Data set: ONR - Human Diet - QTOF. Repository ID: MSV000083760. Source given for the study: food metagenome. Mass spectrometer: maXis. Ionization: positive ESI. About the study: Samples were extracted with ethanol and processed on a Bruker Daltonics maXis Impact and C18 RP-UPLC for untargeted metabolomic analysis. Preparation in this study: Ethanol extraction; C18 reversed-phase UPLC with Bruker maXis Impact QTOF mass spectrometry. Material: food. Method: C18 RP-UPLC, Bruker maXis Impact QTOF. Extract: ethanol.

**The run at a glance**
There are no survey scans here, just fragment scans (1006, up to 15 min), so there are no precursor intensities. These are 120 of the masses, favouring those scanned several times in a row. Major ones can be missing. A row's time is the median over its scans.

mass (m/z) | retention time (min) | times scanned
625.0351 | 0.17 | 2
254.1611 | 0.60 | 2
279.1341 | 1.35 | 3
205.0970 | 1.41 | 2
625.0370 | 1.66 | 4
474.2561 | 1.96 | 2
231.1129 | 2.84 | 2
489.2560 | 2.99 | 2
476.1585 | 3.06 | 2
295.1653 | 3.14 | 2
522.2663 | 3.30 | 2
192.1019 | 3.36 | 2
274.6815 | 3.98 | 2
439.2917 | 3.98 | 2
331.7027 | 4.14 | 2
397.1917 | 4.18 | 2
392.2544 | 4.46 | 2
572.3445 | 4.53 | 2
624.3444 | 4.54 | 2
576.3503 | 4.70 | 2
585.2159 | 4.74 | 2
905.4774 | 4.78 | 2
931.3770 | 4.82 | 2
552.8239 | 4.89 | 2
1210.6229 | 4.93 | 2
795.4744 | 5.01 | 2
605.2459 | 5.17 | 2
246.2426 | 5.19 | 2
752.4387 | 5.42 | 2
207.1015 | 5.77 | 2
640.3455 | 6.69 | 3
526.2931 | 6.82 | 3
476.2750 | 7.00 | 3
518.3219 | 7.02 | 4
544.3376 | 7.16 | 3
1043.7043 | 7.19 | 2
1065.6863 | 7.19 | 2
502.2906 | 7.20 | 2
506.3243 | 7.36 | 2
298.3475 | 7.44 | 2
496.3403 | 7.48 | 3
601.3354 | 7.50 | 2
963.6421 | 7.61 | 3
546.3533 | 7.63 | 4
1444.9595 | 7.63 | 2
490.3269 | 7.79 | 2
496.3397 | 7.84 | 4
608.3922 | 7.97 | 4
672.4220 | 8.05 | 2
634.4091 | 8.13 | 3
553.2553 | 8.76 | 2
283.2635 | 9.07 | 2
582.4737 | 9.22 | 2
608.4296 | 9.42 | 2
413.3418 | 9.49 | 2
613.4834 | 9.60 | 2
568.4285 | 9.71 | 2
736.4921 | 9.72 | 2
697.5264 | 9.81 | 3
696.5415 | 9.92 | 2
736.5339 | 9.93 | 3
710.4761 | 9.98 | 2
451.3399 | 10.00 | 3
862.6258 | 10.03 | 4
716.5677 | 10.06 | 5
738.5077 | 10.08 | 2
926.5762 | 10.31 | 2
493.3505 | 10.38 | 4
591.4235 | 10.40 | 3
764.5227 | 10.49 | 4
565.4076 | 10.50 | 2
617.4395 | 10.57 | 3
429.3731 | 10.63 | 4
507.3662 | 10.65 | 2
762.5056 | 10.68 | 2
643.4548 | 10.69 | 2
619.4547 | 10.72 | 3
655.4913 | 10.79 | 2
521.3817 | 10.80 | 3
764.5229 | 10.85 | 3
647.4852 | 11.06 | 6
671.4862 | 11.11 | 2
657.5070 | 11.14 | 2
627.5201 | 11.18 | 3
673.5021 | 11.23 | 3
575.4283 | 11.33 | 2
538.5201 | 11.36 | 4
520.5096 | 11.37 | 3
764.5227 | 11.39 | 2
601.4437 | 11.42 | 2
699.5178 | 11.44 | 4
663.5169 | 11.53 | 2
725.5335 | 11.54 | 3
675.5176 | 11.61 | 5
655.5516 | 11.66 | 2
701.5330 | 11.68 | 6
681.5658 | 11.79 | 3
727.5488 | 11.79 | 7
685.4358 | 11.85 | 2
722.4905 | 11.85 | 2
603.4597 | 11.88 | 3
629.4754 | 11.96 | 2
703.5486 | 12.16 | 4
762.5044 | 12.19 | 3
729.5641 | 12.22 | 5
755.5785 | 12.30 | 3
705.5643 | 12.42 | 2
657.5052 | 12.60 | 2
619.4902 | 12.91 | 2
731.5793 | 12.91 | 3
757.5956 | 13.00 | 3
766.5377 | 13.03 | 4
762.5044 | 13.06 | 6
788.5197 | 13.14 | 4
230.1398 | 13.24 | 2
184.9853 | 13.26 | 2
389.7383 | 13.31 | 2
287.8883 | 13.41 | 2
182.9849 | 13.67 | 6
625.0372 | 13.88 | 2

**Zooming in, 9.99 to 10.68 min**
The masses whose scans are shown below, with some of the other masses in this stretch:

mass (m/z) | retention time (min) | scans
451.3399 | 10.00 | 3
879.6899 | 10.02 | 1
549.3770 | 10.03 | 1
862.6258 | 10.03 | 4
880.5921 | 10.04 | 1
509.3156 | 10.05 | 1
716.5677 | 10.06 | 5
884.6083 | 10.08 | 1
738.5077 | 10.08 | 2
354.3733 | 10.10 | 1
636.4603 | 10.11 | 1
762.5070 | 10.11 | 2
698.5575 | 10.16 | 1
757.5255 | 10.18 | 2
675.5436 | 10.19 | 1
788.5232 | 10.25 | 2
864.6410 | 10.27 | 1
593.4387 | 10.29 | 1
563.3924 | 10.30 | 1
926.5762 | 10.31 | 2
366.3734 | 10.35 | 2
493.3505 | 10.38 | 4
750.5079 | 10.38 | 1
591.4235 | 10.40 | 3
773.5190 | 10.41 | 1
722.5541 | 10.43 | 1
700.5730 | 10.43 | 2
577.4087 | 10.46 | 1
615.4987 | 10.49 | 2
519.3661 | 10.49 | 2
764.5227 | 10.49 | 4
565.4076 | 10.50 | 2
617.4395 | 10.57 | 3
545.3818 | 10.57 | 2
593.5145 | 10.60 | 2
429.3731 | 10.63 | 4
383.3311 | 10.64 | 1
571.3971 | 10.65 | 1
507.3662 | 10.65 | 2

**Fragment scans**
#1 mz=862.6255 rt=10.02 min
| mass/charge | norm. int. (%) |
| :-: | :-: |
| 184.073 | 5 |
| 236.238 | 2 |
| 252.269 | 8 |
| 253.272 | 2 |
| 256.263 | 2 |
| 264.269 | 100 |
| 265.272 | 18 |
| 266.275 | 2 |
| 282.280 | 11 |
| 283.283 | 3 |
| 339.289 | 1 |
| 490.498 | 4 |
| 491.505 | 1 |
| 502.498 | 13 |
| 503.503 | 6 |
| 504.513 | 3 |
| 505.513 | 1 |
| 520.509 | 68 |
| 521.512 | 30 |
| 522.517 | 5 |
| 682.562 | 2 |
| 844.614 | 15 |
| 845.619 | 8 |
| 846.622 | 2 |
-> Hex2Cer 18:1;O2/16:0, C46H87NO13, [M+H]+ (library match). Class: dihexosylceramide.
Assigned peaks: 252.269 C17H34N+ | 256.263 C16H34NO+ | 264.269 C18H34N+ | 282.280 C18H36NO+ | 490.498 C33H64NO+ | 502.498 C34H64NO+ | 504.513 C34H66NO+ | 520.509 C34H66NO2+ | 682.562 C40H76NO7+ | 844.614 C46H86NO12+ loss of H2O

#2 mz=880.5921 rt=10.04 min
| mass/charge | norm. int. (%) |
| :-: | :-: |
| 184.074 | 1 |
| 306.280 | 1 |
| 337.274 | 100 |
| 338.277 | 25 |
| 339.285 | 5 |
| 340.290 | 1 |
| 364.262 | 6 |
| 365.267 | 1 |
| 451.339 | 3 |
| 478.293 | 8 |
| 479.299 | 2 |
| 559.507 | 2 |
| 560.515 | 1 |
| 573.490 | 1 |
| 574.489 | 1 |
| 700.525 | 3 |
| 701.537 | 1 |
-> Tentatively the lipid PI 36:2 (C45H83O13P, [M+NH4]+).
Assigned peaks: 337.274 C21H37O3+ | 364.262 C18H39NO4P+ | 478.293 C23H45NO7P+

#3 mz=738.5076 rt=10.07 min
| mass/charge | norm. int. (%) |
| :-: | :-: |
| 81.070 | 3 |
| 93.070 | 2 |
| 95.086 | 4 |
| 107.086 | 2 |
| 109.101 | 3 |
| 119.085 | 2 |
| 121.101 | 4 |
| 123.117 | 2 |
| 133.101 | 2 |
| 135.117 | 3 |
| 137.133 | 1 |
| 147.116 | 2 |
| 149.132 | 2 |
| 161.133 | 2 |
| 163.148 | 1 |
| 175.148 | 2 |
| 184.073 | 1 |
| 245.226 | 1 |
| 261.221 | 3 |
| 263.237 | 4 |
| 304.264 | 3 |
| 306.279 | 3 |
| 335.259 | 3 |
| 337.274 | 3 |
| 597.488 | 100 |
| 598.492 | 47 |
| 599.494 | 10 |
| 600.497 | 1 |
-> [M+H]+ of PE 36:5, C41H72NO8P (rule-based lipid annotation).
Assigned peaks: 95.086 C7H11+ | 121.101 C9H13+ | 263.237 C18H31O+ | 597.488 C39H65O4+

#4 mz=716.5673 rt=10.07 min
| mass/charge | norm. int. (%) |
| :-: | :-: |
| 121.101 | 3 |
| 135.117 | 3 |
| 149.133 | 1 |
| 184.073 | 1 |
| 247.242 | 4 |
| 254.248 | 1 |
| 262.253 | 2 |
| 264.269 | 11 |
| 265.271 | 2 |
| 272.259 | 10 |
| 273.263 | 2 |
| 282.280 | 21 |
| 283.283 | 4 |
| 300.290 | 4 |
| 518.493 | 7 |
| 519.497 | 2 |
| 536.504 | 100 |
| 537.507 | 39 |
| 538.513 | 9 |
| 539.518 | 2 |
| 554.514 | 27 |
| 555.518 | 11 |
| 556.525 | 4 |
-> Ion C40H78NO9+, likely [M+H]+ of C40H77NO9; structure open. Likely class: Sphingolipids.
Assigned peaks: 264.269 C18H34N+ | 272.259 C16H34NO2+ | 282.280 C18H36NO+ | 518.493 C34H64NO2+ | 536.504 C34H66NO3+ | 554.514 C34H68NO4+

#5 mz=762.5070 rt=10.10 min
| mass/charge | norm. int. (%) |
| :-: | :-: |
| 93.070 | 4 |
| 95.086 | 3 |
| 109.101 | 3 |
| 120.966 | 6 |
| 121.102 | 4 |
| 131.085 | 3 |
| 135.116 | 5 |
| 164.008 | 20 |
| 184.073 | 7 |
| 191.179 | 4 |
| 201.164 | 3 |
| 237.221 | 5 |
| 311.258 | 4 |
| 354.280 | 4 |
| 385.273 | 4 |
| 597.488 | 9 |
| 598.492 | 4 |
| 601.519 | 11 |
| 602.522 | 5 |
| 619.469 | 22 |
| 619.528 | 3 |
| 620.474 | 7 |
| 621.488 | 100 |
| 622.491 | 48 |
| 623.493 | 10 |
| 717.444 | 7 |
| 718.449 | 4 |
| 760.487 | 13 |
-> The ion is C43H73NO8P+. Likely class: Glycerophospholipids.
Assigned peaks: 121.102 C9H13+ | 135.116 C10H15+ | 184.073 C5H15NO4P+ | 237.221 C16H29O+ | 354.280 C24H36NO+ | 597.488 C39H65O4+ | 601.519 C39H69O4+ | 619.469 C34H68O7P+ | 621.488 C41H65O4+

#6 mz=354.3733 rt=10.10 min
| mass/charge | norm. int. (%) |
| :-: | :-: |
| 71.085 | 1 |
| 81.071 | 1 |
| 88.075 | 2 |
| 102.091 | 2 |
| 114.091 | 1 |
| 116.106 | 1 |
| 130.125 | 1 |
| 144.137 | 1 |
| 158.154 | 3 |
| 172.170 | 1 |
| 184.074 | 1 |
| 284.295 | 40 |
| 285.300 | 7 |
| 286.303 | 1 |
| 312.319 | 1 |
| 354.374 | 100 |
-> Ion C23H48NO+, likely [M+H]+ of C23H47NO; structure open. Likely class: Fatty Acyls.
Assigned peaks: 88.075 C4H10NO+ | 102.091 C5H12NO+ | 158.154 C9H20NO+ | 284.295 C18H38NO+ loss of C5H10 | 354.374 C23H48NO+ precursor

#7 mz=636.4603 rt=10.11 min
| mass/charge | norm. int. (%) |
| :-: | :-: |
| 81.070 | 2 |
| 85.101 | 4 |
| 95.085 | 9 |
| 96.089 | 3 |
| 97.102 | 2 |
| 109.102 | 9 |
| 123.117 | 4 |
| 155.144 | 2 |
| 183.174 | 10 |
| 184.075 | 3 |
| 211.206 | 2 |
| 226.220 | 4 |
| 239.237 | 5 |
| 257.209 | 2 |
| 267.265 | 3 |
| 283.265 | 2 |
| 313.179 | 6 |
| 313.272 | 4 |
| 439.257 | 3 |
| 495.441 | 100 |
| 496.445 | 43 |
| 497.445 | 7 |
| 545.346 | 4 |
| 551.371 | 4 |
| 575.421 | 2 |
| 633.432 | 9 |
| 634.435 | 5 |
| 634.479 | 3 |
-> PE 28:0, C33H66NO8P, [M+H]+; phosphatidylethanolamine by its class-specific fragments.
Assigned peaks: 85.101 C6H13+ | 95.085 C7H11+ | 109.102 C8H13+ | 183.174 C12H23O+ | 239.237 C16H31O+ | 313.179 C20H25O3+ | 495.441 C31H59O4+ | 551.371 C28H56O8P+ loss of C5H11N

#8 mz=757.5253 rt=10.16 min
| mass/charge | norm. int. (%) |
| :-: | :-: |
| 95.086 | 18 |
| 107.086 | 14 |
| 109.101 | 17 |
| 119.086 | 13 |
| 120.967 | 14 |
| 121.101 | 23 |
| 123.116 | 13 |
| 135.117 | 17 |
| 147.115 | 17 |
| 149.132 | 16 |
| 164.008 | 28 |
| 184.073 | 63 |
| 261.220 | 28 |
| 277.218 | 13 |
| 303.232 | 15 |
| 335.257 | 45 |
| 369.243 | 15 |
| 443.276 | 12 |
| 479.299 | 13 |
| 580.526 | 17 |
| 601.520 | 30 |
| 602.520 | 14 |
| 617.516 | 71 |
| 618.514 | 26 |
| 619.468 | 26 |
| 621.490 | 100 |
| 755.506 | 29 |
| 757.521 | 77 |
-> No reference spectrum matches. Formula: undetermined. Fragments with one fitting formula: 149.132 C11H17+, 135.117 C10H15+, 123.116 C9H15+, 119.086 C9H11+, 109.101 C8H13+, 107.086 C8H11+, 95.086 C7H11+.

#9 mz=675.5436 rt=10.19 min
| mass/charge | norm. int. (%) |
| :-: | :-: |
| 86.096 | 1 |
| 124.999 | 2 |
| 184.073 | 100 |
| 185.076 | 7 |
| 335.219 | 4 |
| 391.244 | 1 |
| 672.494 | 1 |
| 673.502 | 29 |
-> Lipid: SM 32:1;O2 (C37H75N2O6P, [M+H]+). Sum composition; the individual chains are not resolved.
Assigned peaks: 184.073 C5H15NO4P+

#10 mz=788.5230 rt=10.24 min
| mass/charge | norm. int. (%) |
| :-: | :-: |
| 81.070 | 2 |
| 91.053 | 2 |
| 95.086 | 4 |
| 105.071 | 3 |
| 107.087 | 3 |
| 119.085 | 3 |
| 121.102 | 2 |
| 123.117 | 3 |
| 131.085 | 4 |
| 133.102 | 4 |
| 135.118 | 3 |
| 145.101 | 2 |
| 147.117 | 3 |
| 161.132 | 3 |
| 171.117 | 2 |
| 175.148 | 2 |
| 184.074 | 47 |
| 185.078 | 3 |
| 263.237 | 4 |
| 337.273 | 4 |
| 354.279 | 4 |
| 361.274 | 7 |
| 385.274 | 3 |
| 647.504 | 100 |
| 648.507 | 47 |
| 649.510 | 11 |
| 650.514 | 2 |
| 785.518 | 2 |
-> The ion is C45H75NO8P+. Likely class: Glycerophospholipids.
Assigned peaks: 131.085 C10H11+ | 133.102 C10H13+ | 184.074 C5H15NO4P+ | 263.237 C18H31O+ | 337.273 C21H37O3+ | 354.279 C24H36NO+ | 361.274 C23H37O3+ | 647.504 C43H67O4+

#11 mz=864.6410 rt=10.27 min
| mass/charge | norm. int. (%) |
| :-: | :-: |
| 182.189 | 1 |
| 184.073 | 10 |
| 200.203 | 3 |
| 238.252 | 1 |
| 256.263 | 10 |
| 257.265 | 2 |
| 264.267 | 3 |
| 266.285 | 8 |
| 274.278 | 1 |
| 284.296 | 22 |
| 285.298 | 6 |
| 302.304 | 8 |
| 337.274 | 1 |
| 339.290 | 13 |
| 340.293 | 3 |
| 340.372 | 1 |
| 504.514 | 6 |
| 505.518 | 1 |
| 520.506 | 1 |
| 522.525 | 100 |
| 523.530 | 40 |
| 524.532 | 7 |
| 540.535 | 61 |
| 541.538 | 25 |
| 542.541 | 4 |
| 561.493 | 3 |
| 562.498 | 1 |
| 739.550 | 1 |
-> Tentatively the lipid Hex2Cer 34:0;O2 (C46H89NO13, [M+H]+).
Assigned peaks: 256.263 C16H34NO+ | 339.290 C21H39O3+ | 504.514 C34H66NO+ | 522.525 C34H68NO2+ | 540.535 C34H70NO3+

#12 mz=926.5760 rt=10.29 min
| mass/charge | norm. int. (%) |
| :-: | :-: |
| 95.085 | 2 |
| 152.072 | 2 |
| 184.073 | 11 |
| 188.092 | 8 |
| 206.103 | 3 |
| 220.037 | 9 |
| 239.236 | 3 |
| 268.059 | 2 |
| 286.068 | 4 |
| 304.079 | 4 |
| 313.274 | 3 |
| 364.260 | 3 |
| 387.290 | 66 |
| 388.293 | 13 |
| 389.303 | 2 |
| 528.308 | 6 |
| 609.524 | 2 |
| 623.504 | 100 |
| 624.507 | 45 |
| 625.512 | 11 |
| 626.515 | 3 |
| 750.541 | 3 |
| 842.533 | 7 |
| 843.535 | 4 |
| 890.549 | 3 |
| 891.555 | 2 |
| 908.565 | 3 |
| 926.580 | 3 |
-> Ion C49H85NO13P+, likely [M+H]+ of C49H84NO13P; structure open. Likely class: Glycerophospholipids.
Assigned peaks: 184.073 C5H15NO4P+ | 188.092 C8H14NO4+ | 220.037 C7H11NO5P+ | 387.290 C25H39O3+ | 528.308 C27H47NO7P+ | 623.504 C41H67O4+ | 842.533 C48H77NO9P+ | 926.580 C49H85NO13P+ precursor
Possible structures for C49H84NO13P [M+H]+ (probability): CCC=CCC=CCC=CCC=CCC=CCC=CCCC(=O)OC(COC(=O)CCCCCCCCCCCCCCC)COP(=O)(O)OCCNCC1(O)OCC(O)C(O)C1O 47% | other 53%

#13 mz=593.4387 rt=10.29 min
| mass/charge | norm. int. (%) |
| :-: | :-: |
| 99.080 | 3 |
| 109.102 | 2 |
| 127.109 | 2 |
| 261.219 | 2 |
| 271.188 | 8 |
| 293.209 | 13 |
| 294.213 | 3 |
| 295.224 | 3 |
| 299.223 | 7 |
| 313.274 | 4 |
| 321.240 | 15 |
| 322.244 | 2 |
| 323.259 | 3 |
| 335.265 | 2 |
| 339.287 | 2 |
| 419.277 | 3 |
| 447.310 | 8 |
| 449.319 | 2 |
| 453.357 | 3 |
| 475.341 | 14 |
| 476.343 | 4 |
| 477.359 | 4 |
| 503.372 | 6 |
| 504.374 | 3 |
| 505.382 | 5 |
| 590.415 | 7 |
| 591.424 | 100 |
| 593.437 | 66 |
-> Tentative composition C33H62NaO7+.

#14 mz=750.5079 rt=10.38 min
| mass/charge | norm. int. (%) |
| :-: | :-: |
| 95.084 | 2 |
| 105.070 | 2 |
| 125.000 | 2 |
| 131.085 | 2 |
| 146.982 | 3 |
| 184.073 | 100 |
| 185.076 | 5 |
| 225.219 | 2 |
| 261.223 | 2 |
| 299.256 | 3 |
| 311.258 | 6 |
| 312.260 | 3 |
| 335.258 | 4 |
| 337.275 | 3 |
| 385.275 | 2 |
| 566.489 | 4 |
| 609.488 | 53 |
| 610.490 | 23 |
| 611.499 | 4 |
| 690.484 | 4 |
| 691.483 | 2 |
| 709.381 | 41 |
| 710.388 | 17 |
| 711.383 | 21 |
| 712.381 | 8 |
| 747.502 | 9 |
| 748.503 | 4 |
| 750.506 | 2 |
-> Tentative composition C40H74NNaO8P+. Another ion of the same compound would help confirm this.
Assigned peaks: 311.258 C19H35O3+ | 335.258 C21H35O3+ | 690.484 C38H70NNaO6P+ loss of C2H4O2

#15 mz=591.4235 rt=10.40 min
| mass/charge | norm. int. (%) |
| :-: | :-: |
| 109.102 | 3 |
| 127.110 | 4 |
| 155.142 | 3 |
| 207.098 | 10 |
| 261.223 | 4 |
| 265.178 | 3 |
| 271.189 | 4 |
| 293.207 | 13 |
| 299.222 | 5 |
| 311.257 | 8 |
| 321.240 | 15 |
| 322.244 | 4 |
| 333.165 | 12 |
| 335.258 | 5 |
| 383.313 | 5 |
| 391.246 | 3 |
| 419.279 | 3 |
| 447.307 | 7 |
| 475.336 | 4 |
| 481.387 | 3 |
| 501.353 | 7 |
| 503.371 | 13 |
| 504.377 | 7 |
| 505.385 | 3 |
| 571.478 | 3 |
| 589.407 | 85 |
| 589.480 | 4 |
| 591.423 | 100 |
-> Tentative composition C33H60NaO7+. This scan alone may not settle the call.

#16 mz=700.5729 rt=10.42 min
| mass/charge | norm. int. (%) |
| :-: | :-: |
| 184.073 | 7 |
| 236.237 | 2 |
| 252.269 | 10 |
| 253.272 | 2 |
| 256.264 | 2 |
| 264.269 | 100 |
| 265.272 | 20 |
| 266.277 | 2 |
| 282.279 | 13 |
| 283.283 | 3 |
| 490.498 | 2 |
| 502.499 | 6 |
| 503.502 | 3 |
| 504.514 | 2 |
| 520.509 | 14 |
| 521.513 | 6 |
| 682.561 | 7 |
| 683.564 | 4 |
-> Fragments are those of a hexosylceramide. Mass fits HexCer 18:1;O2/16:0, C40H77NO8, as [M+H]+. Double-bond positions are not determined.
Assigned peaks: 252.269 C17H34N+ | 264.269 C18H34N+ | 282.279 C18H36NO+ | 502.499 C34H64NO+ | 520.509 C34H66NO2+ | 682.561 C40H76NO7+ loss of H2O

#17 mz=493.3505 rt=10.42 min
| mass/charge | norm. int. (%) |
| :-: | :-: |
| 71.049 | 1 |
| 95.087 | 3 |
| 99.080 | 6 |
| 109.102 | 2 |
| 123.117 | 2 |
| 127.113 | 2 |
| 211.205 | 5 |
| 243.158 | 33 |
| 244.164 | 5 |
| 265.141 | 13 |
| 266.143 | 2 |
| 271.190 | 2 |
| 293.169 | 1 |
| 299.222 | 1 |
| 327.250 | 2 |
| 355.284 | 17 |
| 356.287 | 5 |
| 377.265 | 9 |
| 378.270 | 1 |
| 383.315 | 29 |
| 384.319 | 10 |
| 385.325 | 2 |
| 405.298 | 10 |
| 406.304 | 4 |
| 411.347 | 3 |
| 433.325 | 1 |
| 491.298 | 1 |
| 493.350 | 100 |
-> Tentative composition C27H50NaO6+.
Assigned peaks: 99.080 C6H11O+ | 123.117 C9H15+ | 127.113 C8H15O+ | 211.205 C14H27O+ | 243.158 C13H23O4+ | 265.141 C13H22NaO4+ | 271.190 C15H27O4+ | 327.250 C17H36NaO4+ | 355.284 C21H39O4+ | 377.265 C21H38NaO4+ | 383.315 C23H43O4+ | 405.298 C23H42NaO4+ loss of C4H8O2 | 411.347 C25H47O4+ loss of C2H3NaO2 | 493.350 C27H50NaO6+ precursor

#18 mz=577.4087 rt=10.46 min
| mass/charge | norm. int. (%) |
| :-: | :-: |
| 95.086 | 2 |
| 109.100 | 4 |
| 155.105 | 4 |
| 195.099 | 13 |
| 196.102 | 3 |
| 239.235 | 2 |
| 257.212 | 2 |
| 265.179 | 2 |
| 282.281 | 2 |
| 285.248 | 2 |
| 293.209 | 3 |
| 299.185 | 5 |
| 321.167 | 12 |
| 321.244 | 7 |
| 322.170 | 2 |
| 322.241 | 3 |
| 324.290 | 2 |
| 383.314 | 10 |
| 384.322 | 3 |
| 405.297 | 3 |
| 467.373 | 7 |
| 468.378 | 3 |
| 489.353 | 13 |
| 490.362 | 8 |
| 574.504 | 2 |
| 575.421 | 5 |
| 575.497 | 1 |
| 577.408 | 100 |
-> Tentative composition C32H58NaO7+.
Assigned peaks: 95.086 C7H11+ | 109.100 C8H13+ | 155.105 C7H16NaO2+ | 195.099 C9H16NaO3+ | 265.179 C16H25O3+ | 293.209 C16H30NaO3+ | 299.185 C16H27O5+ | 321.167 C16H26NaO5+ | 383.314 C21H44NaO4+ | 405.297 C23H42NaO4+ | 467.373 C28H51O5+ | 489.353 C28H50NaO5+ loss of C4H8O2 | 577.408 C32H58NaO7+ precursor

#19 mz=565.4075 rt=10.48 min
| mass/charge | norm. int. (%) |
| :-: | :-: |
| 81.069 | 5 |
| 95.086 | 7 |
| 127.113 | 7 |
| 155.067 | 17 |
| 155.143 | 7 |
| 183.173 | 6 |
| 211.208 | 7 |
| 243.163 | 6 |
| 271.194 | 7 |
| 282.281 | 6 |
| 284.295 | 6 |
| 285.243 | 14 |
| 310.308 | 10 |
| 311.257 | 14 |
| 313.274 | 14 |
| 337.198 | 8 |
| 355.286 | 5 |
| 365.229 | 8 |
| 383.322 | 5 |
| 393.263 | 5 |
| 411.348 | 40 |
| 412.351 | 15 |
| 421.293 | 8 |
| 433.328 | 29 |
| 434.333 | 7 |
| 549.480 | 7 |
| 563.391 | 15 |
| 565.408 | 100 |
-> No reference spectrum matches. Formula: undetermined. Fragments with one fitting formula: 155.143 C10H19O+, 81.069 C6H9+.

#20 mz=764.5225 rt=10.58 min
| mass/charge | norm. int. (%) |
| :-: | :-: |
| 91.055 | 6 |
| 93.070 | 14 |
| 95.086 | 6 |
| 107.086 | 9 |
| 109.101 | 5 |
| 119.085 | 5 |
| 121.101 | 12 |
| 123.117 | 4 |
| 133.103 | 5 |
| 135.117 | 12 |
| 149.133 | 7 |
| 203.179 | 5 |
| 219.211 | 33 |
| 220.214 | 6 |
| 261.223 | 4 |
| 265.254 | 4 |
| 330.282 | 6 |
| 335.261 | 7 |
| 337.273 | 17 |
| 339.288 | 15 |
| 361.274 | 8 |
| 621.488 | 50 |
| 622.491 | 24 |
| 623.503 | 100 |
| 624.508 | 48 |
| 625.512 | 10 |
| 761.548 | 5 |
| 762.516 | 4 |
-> phosphatidylethanolamine; PE 38:6; C43H74NO8P; [M+H]+. Only the total of carbons and double bonds is known.
Assigned peaks: 93.070 C7H9+ | 95.086 C7H11+ | 107.086 C8H11+ | 109.101 C8H13+ | 119.085 C9H11+ | 121.101 C9H13+ | 135.117 C10H15+ | 149.133 C11H17+ | 203.179 C15H23+ | 219.211 C16H27+ | 265.254 C18H33O+ | 337.273 C21H37O3+ | 339.288 C21H39O3+ | 361.274 C23H37O3+ | 621.488 C41H65O4+ | 623.503 C41H67O4+

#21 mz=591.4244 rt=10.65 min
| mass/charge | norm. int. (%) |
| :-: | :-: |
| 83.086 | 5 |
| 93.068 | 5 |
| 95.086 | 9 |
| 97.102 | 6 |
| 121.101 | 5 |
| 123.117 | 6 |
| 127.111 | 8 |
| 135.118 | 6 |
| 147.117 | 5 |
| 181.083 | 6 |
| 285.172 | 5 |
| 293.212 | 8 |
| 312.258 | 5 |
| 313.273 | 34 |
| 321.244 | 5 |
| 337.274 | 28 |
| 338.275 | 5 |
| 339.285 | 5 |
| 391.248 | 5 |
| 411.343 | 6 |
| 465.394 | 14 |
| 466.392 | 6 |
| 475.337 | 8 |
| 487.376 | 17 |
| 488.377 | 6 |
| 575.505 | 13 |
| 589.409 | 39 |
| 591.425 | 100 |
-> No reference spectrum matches. Formula: undetermined. Fragments with one fitting formula: 147.117 C11H15+, 127.111 C8H15O+, 123.117 C9H15+, 121.101 C9H13+.

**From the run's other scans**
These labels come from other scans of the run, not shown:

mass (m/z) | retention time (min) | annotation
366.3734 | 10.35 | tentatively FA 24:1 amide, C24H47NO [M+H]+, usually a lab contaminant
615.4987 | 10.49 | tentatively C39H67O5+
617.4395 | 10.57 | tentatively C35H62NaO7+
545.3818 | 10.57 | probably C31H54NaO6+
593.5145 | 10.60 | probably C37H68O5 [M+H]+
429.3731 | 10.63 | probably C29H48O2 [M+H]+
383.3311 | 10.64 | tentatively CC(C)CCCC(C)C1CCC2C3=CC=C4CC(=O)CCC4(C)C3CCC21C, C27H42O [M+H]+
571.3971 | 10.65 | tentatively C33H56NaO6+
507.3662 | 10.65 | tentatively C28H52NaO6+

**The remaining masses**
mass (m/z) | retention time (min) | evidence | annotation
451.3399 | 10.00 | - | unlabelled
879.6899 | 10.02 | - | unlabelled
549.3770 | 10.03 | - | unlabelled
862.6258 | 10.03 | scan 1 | putatively Hex2Cer 18:1;O2/16:0, C46H87NO13 [M+H]+
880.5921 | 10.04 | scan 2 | tentatively PI 36:2, C45H83O13P [M+NH4]+
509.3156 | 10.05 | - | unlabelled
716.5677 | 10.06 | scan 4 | probably C40H77NO9 [M+H]+
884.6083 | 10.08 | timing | probably [M+Na]+ of the molecule that gives 862.6258 (putatively Hex2Cer 18:1;O2/16:0)
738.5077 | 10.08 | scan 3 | PE 36:5, C41H72NO8P [M+H]+
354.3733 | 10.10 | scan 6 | probably C23H47NO [M+H]+
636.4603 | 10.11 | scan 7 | PE 28:0, C33H66NO8P [M+H]+
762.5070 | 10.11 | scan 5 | C43H73NO8P+
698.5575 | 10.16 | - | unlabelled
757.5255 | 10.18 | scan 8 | unlabelled
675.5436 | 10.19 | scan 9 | SM 32:1;O2, C37H75N2O6P [M+H]+
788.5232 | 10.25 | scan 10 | C45H75NO8P+
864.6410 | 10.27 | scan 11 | tentatively Hex2Cer 34:0;O2, C46H89NO13 [M+H]+
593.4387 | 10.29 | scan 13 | tentatively C33H62NaO7+
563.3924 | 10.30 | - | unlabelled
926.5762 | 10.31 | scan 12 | probably C49H84NO13P [M+H]+
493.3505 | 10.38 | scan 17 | tentatively C27H50NaO6+
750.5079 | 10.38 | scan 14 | tentatively C40H74NNaO8P+
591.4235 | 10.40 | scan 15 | tentatively C33H60NaO7+
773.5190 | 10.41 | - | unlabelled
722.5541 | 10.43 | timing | probably [M+Na]+ of the molecule that gives 700.5730 (HexCer 18:1;O2/16:0)
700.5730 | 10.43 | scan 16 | HexCer 18:1;O2/16:0, C40H77NO8 [M+H]+
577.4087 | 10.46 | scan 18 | tentatively C32H58NaO7+
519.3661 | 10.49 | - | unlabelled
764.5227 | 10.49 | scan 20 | PE 38:6, C43H74NO8P [M+H]+
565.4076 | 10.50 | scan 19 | unlabelled

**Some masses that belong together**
- At 10.03 min, 2 masses probably come from one molecule, putatively Hex2Cer 18:1;O2/16:0 (C46H87NO13): 862.6258 [M+H]+ and 884.6083 [M+Na]+.
- At 10.43 min, 2 masses probably come from one molecule, HexCer 18:1;O2/16:0 (C40H77NO8): 700.5730 [M+H]+ and 722.5541 [M+Na]+.